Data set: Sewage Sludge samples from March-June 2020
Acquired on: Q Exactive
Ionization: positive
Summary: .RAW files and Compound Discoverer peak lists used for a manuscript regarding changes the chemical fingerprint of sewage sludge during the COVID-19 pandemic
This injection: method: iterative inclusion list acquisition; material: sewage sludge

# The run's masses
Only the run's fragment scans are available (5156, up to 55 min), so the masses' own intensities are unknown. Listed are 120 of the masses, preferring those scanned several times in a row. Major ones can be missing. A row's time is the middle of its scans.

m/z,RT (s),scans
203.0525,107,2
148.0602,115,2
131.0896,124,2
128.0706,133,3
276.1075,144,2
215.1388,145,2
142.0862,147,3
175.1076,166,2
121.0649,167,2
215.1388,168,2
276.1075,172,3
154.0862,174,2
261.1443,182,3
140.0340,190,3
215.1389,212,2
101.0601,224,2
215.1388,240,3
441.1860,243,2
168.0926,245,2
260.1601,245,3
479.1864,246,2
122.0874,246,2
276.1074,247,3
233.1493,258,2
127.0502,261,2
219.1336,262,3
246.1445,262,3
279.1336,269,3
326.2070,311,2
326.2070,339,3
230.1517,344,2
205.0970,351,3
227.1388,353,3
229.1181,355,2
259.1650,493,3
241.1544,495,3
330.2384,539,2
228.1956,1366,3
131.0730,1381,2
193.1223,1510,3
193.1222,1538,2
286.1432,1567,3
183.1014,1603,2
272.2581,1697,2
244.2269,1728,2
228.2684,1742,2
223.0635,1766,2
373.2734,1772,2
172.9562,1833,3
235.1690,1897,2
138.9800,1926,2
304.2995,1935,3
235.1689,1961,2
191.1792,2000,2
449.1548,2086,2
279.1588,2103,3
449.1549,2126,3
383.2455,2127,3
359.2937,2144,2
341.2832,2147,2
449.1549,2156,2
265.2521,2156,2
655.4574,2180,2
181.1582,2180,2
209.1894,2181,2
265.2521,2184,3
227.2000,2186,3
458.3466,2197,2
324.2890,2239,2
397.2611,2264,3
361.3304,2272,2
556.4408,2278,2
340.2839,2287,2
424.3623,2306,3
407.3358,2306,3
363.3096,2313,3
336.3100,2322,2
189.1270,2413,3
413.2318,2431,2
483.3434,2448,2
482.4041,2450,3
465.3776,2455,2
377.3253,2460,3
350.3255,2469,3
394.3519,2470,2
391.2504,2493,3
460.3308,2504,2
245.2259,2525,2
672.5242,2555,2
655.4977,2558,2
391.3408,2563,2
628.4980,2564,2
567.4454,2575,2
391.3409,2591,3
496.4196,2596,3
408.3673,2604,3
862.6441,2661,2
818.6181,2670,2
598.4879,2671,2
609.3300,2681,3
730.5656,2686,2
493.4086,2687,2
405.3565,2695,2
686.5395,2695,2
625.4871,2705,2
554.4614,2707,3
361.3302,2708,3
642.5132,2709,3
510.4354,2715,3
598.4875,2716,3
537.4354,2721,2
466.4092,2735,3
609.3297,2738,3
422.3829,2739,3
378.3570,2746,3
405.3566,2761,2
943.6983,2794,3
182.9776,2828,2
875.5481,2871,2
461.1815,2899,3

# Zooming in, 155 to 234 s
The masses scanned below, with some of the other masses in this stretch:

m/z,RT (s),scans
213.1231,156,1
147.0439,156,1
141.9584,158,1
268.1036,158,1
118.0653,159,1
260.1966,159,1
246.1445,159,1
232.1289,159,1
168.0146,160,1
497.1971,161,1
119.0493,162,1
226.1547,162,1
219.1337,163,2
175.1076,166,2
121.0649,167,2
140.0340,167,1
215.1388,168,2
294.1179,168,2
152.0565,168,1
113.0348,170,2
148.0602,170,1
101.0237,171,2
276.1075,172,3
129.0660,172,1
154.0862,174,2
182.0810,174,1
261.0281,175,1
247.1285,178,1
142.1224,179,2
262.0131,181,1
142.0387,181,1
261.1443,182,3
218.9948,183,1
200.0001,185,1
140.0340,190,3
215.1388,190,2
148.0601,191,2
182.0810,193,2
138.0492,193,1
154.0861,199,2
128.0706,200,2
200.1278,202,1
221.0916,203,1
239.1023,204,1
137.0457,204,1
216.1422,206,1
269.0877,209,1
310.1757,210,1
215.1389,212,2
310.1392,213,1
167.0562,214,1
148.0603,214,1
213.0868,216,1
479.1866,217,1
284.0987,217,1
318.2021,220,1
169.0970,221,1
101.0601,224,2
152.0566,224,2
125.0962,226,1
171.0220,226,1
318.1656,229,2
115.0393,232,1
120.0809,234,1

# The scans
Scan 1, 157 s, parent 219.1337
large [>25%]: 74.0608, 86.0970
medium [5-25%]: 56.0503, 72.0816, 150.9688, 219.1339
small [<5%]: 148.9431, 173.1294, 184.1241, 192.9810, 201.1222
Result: C9H19N2O4+; most likely C9H18N2O4 as [M+H]+. No structure assigned. (p = 0.98).
Peaks: 56.0503 = C3H6N+ | 72.0816 = C4H10N+ | 74.0608 = C3H8NO+ | 86.0970 = C5H12N+ | 173.1294 = C8H17N2O2+ loss of CH2O2 | 219.1339 = C9H19N2O4+ precursor
Possible structures for C9H18N2O4 [M+H]+ (probability): Leu-Ser, CC(C)CC(N)C(=O)NC(CO)C(=O)O, p=0.15 | isoleucylserine, CCC(C)C(N)C(=O)NC(CO)C(=O)O, p=0.07 | something else, p=0.78

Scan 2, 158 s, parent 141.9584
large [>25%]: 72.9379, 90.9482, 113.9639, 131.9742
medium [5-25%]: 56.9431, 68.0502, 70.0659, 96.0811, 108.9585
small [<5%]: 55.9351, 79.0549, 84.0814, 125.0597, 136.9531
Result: Likely inorganic or metal-containing ion. (p = 0.80)

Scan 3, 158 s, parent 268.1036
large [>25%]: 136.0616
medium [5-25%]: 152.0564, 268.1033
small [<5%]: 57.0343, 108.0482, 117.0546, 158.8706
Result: Tentatively Adenosine, Nc1ncnc2c1ncn2C1OC(CO)C(O)C1O (C10H13N5O4, [M+H]+). (p = 0.68).
Peaks: 136.0616 = C5H6N5+ | 152.0564 = C5H6N5O+ | 268.1033 = C10H14N5O4+ precursor
Possible structures for C10H13N5O4 [M+H]+ (probability): Adenosine, Nc1ncnc2c1ncn2C1OC(CO)C(O)C1O, p=0.68 | something else, p=0.32

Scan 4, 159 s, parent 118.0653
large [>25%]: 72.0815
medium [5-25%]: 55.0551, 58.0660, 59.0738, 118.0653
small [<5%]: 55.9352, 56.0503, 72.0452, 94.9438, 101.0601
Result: Ion formula C8H8N+; adduct and structure open.

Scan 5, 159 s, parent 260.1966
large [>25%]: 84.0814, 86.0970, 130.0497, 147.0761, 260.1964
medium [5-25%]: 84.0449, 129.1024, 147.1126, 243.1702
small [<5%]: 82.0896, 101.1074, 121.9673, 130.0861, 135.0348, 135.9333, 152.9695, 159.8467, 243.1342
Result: C12H26N3O3+; most likely C12H25N3O3 as [M+H]+. No structure assigned. (p = 0.99).
Peaks: 84.0449 = C4H6NO+ | 84.0814 = C5H10N+ | 86.0970 = C5H12N+ | 129.1024 = C6H13N2O+ | 130.0497 = C5H8NO3+ | 147.0761 = C5H11N2O3+ | 147.1126 = C6H15N2O2+ | 243.1702 = C12H23N2O3+ loss of NH3 | 260.1964 = C12H26N3O3+ precursor
Possible structures for C12H25N3O3 [M+H]+ (probability): Lysyl-Isoleucine, CCC(C)C(NC(=O)C(N)CCCCN)C(=O)O, p=0.09 | isoleucyl-lysine, CCC(C)C(N)C(=O)NC(CCCCN)C(=O)O, p=0.05 | H-Lys-Leu-OH, CC(C)CC(NC(=O)C(N)CCCCN)C(=O)O, p=0.05 | 6-amino-2-(2-aminohexanoylamino)hexanoic acid, CCCCC(N)C(=O)NC(CCCCN)C(=O)O, p=0.03 | something else, p=0.78

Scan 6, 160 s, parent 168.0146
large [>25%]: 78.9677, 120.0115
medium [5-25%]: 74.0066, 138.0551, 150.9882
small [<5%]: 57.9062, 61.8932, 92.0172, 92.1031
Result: [M+H]+ of C4H9NO2S2, probably S-Methylthiocysteine, CSSCC(N)C(=O)O. (p = 0.74).
Peaks: 74.0066 = C2H4NS+ loss of C2H6O2S | 78.9677 = CH3S2+ loss of C3H7NO2 | 120.0115 = C3H6NO2S+ loss of CH4S | 150.9882 = C4H7O2S2+ loss of NH3
Possible structures for C4H9NO2S2 [M+H]+ (probability): S-Methylthiocysteine, CSSCC(N)C(=O)O, p=0.74 | something else, p=0.26

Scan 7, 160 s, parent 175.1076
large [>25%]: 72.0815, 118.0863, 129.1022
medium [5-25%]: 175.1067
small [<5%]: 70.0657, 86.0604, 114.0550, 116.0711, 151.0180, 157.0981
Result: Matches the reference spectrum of Gly-Val. Formula C7H14N2O3, ion [M+H]+, structure CC(C)C(N=C(O)CN)C(=O)O. Ambiguous: CC(CC(N)=O)NC(C)C(=O)O fits too.
Peaks: 70.0657 = C4H8N+ | 72.0815 = C4H10N+ | 116.0711 = C5H10NO2+ loss of C2H5NO | 118.0863 = C5H12NO2+ loss of C2H3NO | 129.1022 = C6H13N2O+ loss of CH2O2 | 157.0981 = C7H13N2O2+ loss of H2O | 175.1067 = C7H15N2O3+ precursor

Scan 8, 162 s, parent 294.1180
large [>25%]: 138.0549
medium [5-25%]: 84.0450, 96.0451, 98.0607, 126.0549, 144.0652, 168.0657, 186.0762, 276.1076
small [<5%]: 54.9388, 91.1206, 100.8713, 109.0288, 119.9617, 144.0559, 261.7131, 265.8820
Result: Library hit: N-Acetylmuramic Acid; C11H19NO8; [M+H]+; CC(=O)NC1C(O)OC(CO)C(O)C1OC(C)C(=O)O.
Peaks: 84.0450 = C4H6NO+ | 96.0451 = C5H6NO+ | 98.0607 = C5H8NO+ | 109.0288 = C6H5O2+ | 126.0549 = C6H8NO2+ | 138.0549 = C7H8NO2+ | 144.0652 = C6H10NO3+ | 168.0657 = C8H10NO3+ | 186.0762 = C8H12NO4+ | 276.1076 = C11H18NO7+ loss of H2O

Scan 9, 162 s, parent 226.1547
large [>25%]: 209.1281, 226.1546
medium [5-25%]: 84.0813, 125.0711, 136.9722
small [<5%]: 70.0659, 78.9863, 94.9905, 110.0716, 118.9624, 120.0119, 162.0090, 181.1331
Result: C11H20N3O2+; most likely C11H19N3O2 as [M+H]+. No structure assigned. (p = 0.95).
Peaks: 70.0659 = C4H8N+ | 84.0813 = C5H10N+ | 110.0716 = C5H8N3+ | 125.0711 = C6H9N2O+ | 181.1331 = C10H17N2O+ loss of CH3NO | 209.1281 = C11H17N2O2+ loss of NH3 | 226.1546 = C11H20N3O2+ precursor
Possible structures for C11H19N3O2 [M+H]+ (probability): NCCCCC1NC(=O)C2CCCN2C1=O, p=0.40 | something else, p=0.60

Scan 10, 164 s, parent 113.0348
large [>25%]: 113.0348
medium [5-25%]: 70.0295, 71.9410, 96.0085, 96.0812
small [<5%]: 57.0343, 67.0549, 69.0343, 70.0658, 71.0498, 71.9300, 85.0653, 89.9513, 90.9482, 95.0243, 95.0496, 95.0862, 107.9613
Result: [M+H]+ of C4H4N2O2, probably Uracil, O=c1cc[nH]c(=O)[nH]1.

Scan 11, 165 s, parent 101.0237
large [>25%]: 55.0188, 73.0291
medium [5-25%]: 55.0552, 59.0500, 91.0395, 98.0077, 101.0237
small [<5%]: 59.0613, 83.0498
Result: Neutral losses: CO to 73.0291, CH2O2 to 55.0188.

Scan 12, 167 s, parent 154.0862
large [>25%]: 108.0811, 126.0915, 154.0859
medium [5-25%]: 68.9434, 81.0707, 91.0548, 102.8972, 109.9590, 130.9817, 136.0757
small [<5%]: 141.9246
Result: Ion formula C8H12NO2+; adduct and structure open. (p = 1.00).
Peaks: 81.0707 = C6H9+ loss of C2H3NO2 | 91.0548 = C7H7+ loss of CH5NO2 | 108.0811 = C7H10N+ loss of CH2O2 | 126.0915 = C7H12NO+ loss of CO | 136.0757 = C8H10NO+ loss of H2O | 154.0859 = C8H12NO2+ precursor

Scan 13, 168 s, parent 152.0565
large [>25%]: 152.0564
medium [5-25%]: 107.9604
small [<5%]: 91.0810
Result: Ion formula C5H6N5O+; adduct and structure open. A better scan would help confirm this.

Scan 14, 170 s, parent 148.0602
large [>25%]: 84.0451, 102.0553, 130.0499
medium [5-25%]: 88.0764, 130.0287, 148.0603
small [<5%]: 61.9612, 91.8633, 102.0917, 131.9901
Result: [M+H]+ of C5H9NO4: glutamic acid, NC(CCC(=O)O)C(=O)O. (p = 0.91).
Peaks: 84.0451 = C4H6NO+ loss of CH2O2 + H2O | 102.0553 = C4H8NO2+ loss of CH2O2 | 130.0499 = C5H8NO3+ loss of H2O | 148.0603 = C5H10NO4+ precursor
Possible structures for C5H9NO4 [M+H]+ (probability): glutamic acid, NC(CCC(=O)O)C(=O)O, p=0.91 | something else, p=0.09

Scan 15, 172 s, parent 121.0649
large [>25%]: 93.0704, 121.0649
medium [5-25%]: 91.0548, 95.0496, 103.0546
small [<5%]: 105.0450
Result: Ion formula C8H9O+; adduct and structure open. (p = 1.00).
Peaks: 91.0548 = C7H7+ loss of CH2O | 93.0704 = C7H9+ loss of CO | 95.0496 = C6H7O+ loss of C2H2 | 103.0546 = C8H7+ loss of H2O | 121.0649 = C8H9O+ precursor

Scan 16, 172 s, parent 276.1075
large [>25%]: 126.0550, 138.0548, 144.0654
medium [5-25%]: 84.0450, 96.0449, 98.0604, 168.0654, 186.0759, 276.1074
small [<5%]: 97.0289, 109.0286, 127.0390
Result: Comes out with scan 8, and the two masses fit one molecule, C11H19NO8, as [M+H]+ there and [M+H-H2O]+ here. Likely N-Acetylmuramic Acid, CC(=O)NC1C(O)OC(CO)C(O)C1OC(C)C(=O)O or a close isomer (C11H19NO8, [M+H-H2O]+). (p = 0.82).
Peaks: 84.0450 = C4H6NO+ | 96.0449 = C5H6NO+ | 98.0604 = C5H8NO+ | 109.0286 = C6H5O2+ | 126.0550 = C6H8NO2+ | 138.0548 = C7H8NO2+ | 144.0654 = C6H10NO3+ | 168.0654 = C8H10NO3+ | 186.0759 = C8H12NO4+ loss of C3H6O3 | 276.1074 = C11H18NO7+ precursor
Possible structures (probability): N-Acetylmuramic Acid, CC(=O)NC1C(O)OC(CO)C(O)C1OC(C)C(=O)O as [M+H-H2O]+, p=0.46 | CC(O)=NC1C2OCC(O2)C(O)C1OC(C)C(=O)O as [M+H]+, p=0.13 | something else, p=0.41

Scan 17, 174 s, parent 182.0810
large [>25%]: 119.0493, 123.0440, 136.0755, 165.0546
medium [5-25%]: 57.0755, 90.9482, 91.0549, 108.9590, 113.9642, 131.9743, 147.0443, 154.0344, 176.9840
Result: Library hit: Tyrosine; C9H11NO3; [M+H]+; NC(Cc1ccc(O)cc1)C(=O)O.
Peaks: 91.0549 = C7H7+ loss of C2H5NO3 | 119.0493 = C8H7O+ loss of CH5NO2 | 123.0440 = C7H7O2+ loss of C2H5NO | 136.0755 = C8H10NO+ loss of CH2O2 | 147.0443 = C9H7O2+ loss of H2O + NH3 | 165.0546 = C9H9O3+ loss of NH3

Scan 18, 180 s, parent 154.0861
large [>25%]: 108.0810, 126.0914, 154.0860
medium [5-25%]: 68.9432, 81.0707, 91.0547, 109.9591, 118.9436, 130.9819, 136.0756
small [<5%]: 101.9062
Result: Ion formula C8H12NO2+; adduct and structure open. (p = 1.00).
Peaks: 81.0707 = C6H9+ loss of C2H3NO2 | 91.0547 = C7H7+ loss of CH5NO2 | 108.0810 = C7H10N+ loss of CH2O2 | 126.0914 = C7H12NO+ loss of CO | 136.0756 = C8H10NO+ loss of H2O | 154.0860 = C8H12NO2+ precursor

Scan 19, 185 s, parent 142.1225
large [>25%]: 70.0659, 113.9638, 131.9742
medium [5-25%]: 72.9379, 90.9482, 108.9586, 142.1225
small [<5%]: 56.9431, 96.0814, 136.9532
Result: Ion formula C8H16NO+; adduct and structure open. (p = 0.99).
Peaks: 70.0659 = C4H8N+ loss of C4H8O | 142.1225 = C8H16NO+ precursor

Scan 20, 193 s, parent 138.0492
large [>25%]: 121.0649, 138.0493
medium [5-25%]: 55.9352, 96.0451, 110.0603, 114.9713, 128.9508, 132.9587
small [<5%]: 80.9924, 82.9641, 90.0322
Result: Unassigned.

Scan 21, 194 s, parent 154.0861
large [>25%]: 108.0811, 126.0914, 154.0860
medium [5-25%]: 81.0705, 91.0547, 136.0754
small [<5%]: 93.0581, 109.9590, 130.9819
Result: Ion formula C8H12NO2+; adduct and structure open. (p = 1.00).
Peaks: 81.0705 = C6H9+ loss of C2H3NO2 | 91.0547 = C7H7+ loss of CH5NO2 | 108.0811 = C7H10N+ loss of CH2O2 | 126.0914 = C7H12NO+ loss of CO | 136.0754 = C8H10NO+ loss of H2O | 154.0860 = C8H12NO2+ precursor

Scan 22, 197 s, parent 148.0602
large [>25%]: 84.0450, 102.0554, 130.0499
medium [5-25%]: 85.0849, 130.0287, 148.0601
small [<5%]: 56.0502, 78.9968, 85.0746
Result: [M+H]+ of C5H9NO4: glutamic acid, NC(CCC(=O)O)C(=O)O. (p = 0.92).
Peaks: 84.0450 = C4H6NO+ loss of CH2O2 + H2O | 102.0554 = C4H8NO2+ loss of CH2O2 | 130.0499 = C5H8NO3+ loss of H2O | 148.0601 = C5H10NO4+ precursor
Possible structures for C5H9NO4 [M+H]+ (probability): glutamic acid, NC(CCC(=O)O)C(=O)O, p=0.92 | something else, p=0.08

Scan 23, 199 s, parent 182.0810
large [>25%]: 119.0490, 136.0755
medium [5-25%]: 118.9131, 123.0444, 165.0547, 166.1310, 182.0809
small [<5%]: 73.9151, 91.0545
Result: [M+H]+, C9H11NO3, NC(Cc1ccc(O)cc1)C(=O)O, Tyrosine [level 2] No standard was run, so an isomer is possible.
Peaks: 91.0545 = C7H7+ loss of C2H5NO3 | 119.0490 = C8H7O+ loss of CH5NO2 | 123.0444 = C7H7O2+ loss of C2H5NO | 136.0755 = C8H10NO+ loss of CH2O2 | 165.0547 = C9H9O3+ loss of NH3 | 182.0809 = C9H12NO3+ precursor

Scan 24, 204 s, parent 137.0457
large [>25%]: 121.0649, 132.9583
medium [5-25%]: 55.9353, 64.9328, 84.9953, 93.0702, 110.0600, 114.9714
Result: Tentative composition C5H5N4O+. This spectrum alone may not be enough to confirm it. Some main peaks are unassigned, so the spectrum may be mixed.

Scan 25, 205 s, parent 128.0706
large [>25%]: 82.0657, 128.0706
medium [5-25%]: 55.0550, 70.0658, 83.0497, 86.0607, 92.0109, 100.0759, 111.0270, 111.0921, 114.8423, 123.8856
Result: Ion formula C6H10NO2+; adduct and structure open. May be an in-source fragment. (p = 1.00).
Peaks: 55.0550 = C4H7+ loss of C2H3NO2 | 70.0658 = C4H8N+ loss of C2H2O2 | 82.0657 = C5H8N+ loss of CH2O2 | 83.0497 = C5H7O+ loss of CH3NO | 86.0607 = C4H8NO+ loss of C2H2O | 100.0759 = C5H10NO+ loss of CO | 128.0706 = C6H10NO2+ precursor

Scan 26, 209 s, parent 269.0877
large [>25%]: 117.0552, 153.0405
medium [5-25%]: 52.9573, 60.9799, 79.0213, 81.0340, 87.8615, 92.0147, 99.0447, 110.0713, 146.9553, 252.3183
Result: C10H13N4O5+; most likely C10H12N4O5 as [M+H]+. No structure assigned. (p = 0.95).
Peaks: 81.0340 = C5H5O+ | 99.0447 = C5H7O2+ | 110.0713 = C5H8N3+ | 117.0552 = C5H9O3+ | 153.0405 = C5H5N4O2+
Possible structures for C10H12N4O5 [M+H]+ (probability): O=c1[nH]c(=O)c2ncn(C3CC(O)C(CO)O3)c2[nH]1, p=0.06 | xanthosine, O=c1nc(O)c2c(ncn2C2CC(O)C(CO)O2)[nH]1, p=0.04 | something else, p=0.90

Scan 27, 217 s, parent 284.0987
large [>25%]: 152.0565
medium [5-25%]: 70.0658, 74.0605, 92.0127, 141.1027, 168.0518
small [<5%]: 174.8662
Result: C10H14N5O5+; most likely C10H13N5O5 as [M+H]+. No structure assigned. (p = 0.95).
Peaks: 70.0658 = C4H8N+ | 74.0605 = C3H8NO+ | 141.1027 = C7H13N2O+ | 152.0565 = C5H6N5O+ | 168.0518 = C5H6N5O2+
Possible structures for C10H13N5O5 [M+H]+ (probability): Guanosine, Nc1nc2c(ncn2C2OC(CO)C(O)C2O)c(=O)[nH]1, p=0.33 | Crotonoside, Nc1nc(O)nc2c1ncn2C1OC(CO)C(O)C1O, p=0.06 | something else, p=0.61

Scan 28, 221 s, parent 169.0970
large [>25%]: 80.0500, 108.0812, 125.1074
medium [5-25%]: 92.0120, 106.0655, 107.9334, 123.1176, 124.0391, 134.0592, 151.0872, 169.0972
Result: Ion formula C8H13N2O2+; adduct and structure open. (p = 1.00).
Peaks: 80.0500 = C5H6N+ loss of C3H7NO2 | 106.0655 = C7H8N+ loss of CH5NO2 | 108.0812 = C7H10N+ loss of CH3NO2 | 124.0391 = C6H6NO2+ loss of C2H7N | 125.1074 = C7H13N2+ loss of CO2 | 151.0872 = C8H11N2O+ loss of H2O | 169.0972 = C8H13N2O2+ precursor

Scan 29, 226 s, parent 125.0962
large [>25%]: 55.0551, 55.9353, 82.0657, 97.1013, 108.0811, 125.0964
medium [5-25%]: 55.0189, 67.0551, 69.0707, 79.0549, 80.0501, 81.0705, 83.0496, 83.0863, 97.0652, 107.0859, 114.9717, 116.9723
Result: Ion formula C8H13O+; adduct and structure open.

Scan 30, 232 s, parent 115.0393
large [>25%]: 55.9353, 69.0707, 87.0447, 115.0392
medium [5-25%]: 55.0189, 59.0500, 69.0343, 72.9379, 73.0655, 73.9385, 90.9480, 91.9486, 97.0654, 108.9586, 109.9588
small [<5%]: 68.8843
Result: Ion formula C5H7O3+; adduct and structure open. May be an in-source fragment. (p = 1.00).
Peaks: 55.0189 = C3H3O+ loss of C2H4O2 | 59.0500 = C3H7O+ loss of C2O2 | 69.0343 = C4H5O+ loss of CH2O2 | 87.0447 = C4H7O2+ loss of CO | 115.0392 = C5H7O3+ precursor

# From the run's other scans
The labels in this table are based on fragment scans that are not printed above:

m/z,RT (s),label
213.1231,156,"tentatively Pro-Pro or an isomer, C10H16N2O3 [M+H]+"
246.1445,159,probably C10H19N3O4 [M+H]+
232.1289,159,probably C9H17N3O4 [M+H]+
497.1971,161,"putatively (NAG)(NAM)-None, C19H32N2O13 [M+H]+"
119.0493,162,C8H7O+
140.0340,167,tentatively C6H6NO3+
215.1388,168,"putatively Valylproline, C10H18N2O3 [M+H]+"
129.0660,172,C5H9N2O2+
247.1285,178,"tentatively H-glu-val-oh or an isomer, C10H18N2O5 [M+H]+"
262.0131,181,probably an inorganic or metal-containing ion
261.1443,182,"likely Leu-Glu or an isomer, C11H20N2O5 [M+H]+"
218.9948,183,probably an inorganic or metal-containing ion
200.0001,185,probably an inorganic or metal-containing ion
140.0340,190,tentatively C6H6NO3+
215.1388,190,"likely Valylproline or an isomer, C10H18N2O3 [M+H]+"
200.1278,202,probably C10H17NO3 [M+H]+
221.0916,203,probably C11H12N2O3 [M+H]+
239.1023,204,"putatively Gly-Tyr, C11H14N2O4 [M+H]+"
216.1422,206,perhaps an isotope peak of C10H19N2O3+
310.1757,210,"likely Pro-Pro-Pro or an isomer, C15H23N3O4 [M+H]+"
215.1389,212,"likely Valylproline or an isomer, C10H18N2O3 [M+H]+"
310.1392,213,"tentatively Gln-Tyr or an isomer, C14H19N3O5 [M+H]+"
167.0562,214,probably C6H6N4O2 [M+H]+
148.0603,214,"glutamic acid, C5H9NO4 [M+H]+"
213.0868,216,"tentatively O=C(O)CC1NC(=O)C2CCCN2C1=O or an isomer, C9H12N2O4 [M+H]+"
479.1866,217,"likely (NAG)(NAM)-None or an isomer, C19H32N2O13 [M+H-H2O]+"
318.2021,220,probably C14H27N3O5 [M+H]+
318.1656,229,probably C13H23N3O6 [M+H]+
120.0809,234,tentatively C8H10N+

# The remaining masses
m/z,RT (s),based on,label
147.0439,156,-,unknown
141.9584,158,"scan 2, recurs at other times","probably an inorganic or metal-containing ion (perhaps background, or a peak's tail)"
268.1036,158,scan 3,"tentatively Adenosine, C10H13N5O4 [M+H]+"
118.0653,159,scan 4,probably C8H8N+
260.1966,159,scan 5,probably C12H25N3O3 [M+H]+
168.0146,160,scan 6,"likely S-Methylthiocysteine, C4H9NO2S2 [M+H]+"
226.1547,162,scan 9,probably C11H19N3O2 [M+H]+
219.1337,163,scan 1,probably C9H18N2O4 [M+H]+
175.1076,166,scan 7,"putatively Gly-Val or an isomer, C7H14N2O3 [M+H]+"
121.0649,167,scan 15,C8H9O+
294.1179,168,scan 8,"putatively N-Acetylmuramic Acid, C11H19NO8 [M+H]+"
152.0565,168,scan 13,probably C5H6N5O+
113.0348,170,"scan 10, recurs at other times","likely Uracil, C4H4N2O2 [M+H]+ (perhaps background, or a peak's tail)"
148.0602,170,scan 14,"glutamic acid, C5H9NO4 [M+H]+"
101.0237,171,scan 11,unknown
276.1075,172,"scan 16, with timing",probably [M+H-H2O]+ of the molecule that gives 294.1179 (putatively N-Acetylmuramic Acid)
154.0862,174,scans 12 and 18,C8H12NO2+
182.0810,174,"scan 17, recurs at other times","putatively Tyrosine, C9H11NO3 [M+H]+ (perhaps background, or a peak's tail)"
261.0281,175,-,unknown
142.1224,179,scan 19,C8H16NO+
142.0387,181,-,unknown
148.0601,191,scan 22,"glutamic acid, C5H9NO4 [M+H]+"
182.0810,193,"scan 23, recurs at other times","putatively Tyrosine, C9H11NO3 [M+H]+ (perhaps background, or a peak's tail)"
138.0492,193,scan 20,unknown
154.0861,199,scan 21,C8H12NO2+
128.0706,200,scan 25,C6H10NO2+
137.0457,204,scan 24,tentatively C5H5N4O+ (the spectrum may be mixed)
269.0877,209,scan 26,probably C10H12N4O5 [M+H]+
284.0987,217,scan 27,probably C10H13N5O5 [M+H]+
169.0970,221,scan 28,C8H13N2O2+
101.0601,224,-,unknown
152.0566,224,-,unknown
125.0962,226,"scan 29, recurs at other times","probably C8H13O+ (perhaps background, or a peak's tail)"
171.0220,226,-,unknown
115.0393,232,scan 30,C5H7O3+

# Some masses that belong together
- At 168 s, 2 masses probably come from one molecule, putatively N-Acetylmuramic Acid (C11H19NO8): 294.1179 [M+H]+ and 276.1075 [M+H-H2O]+.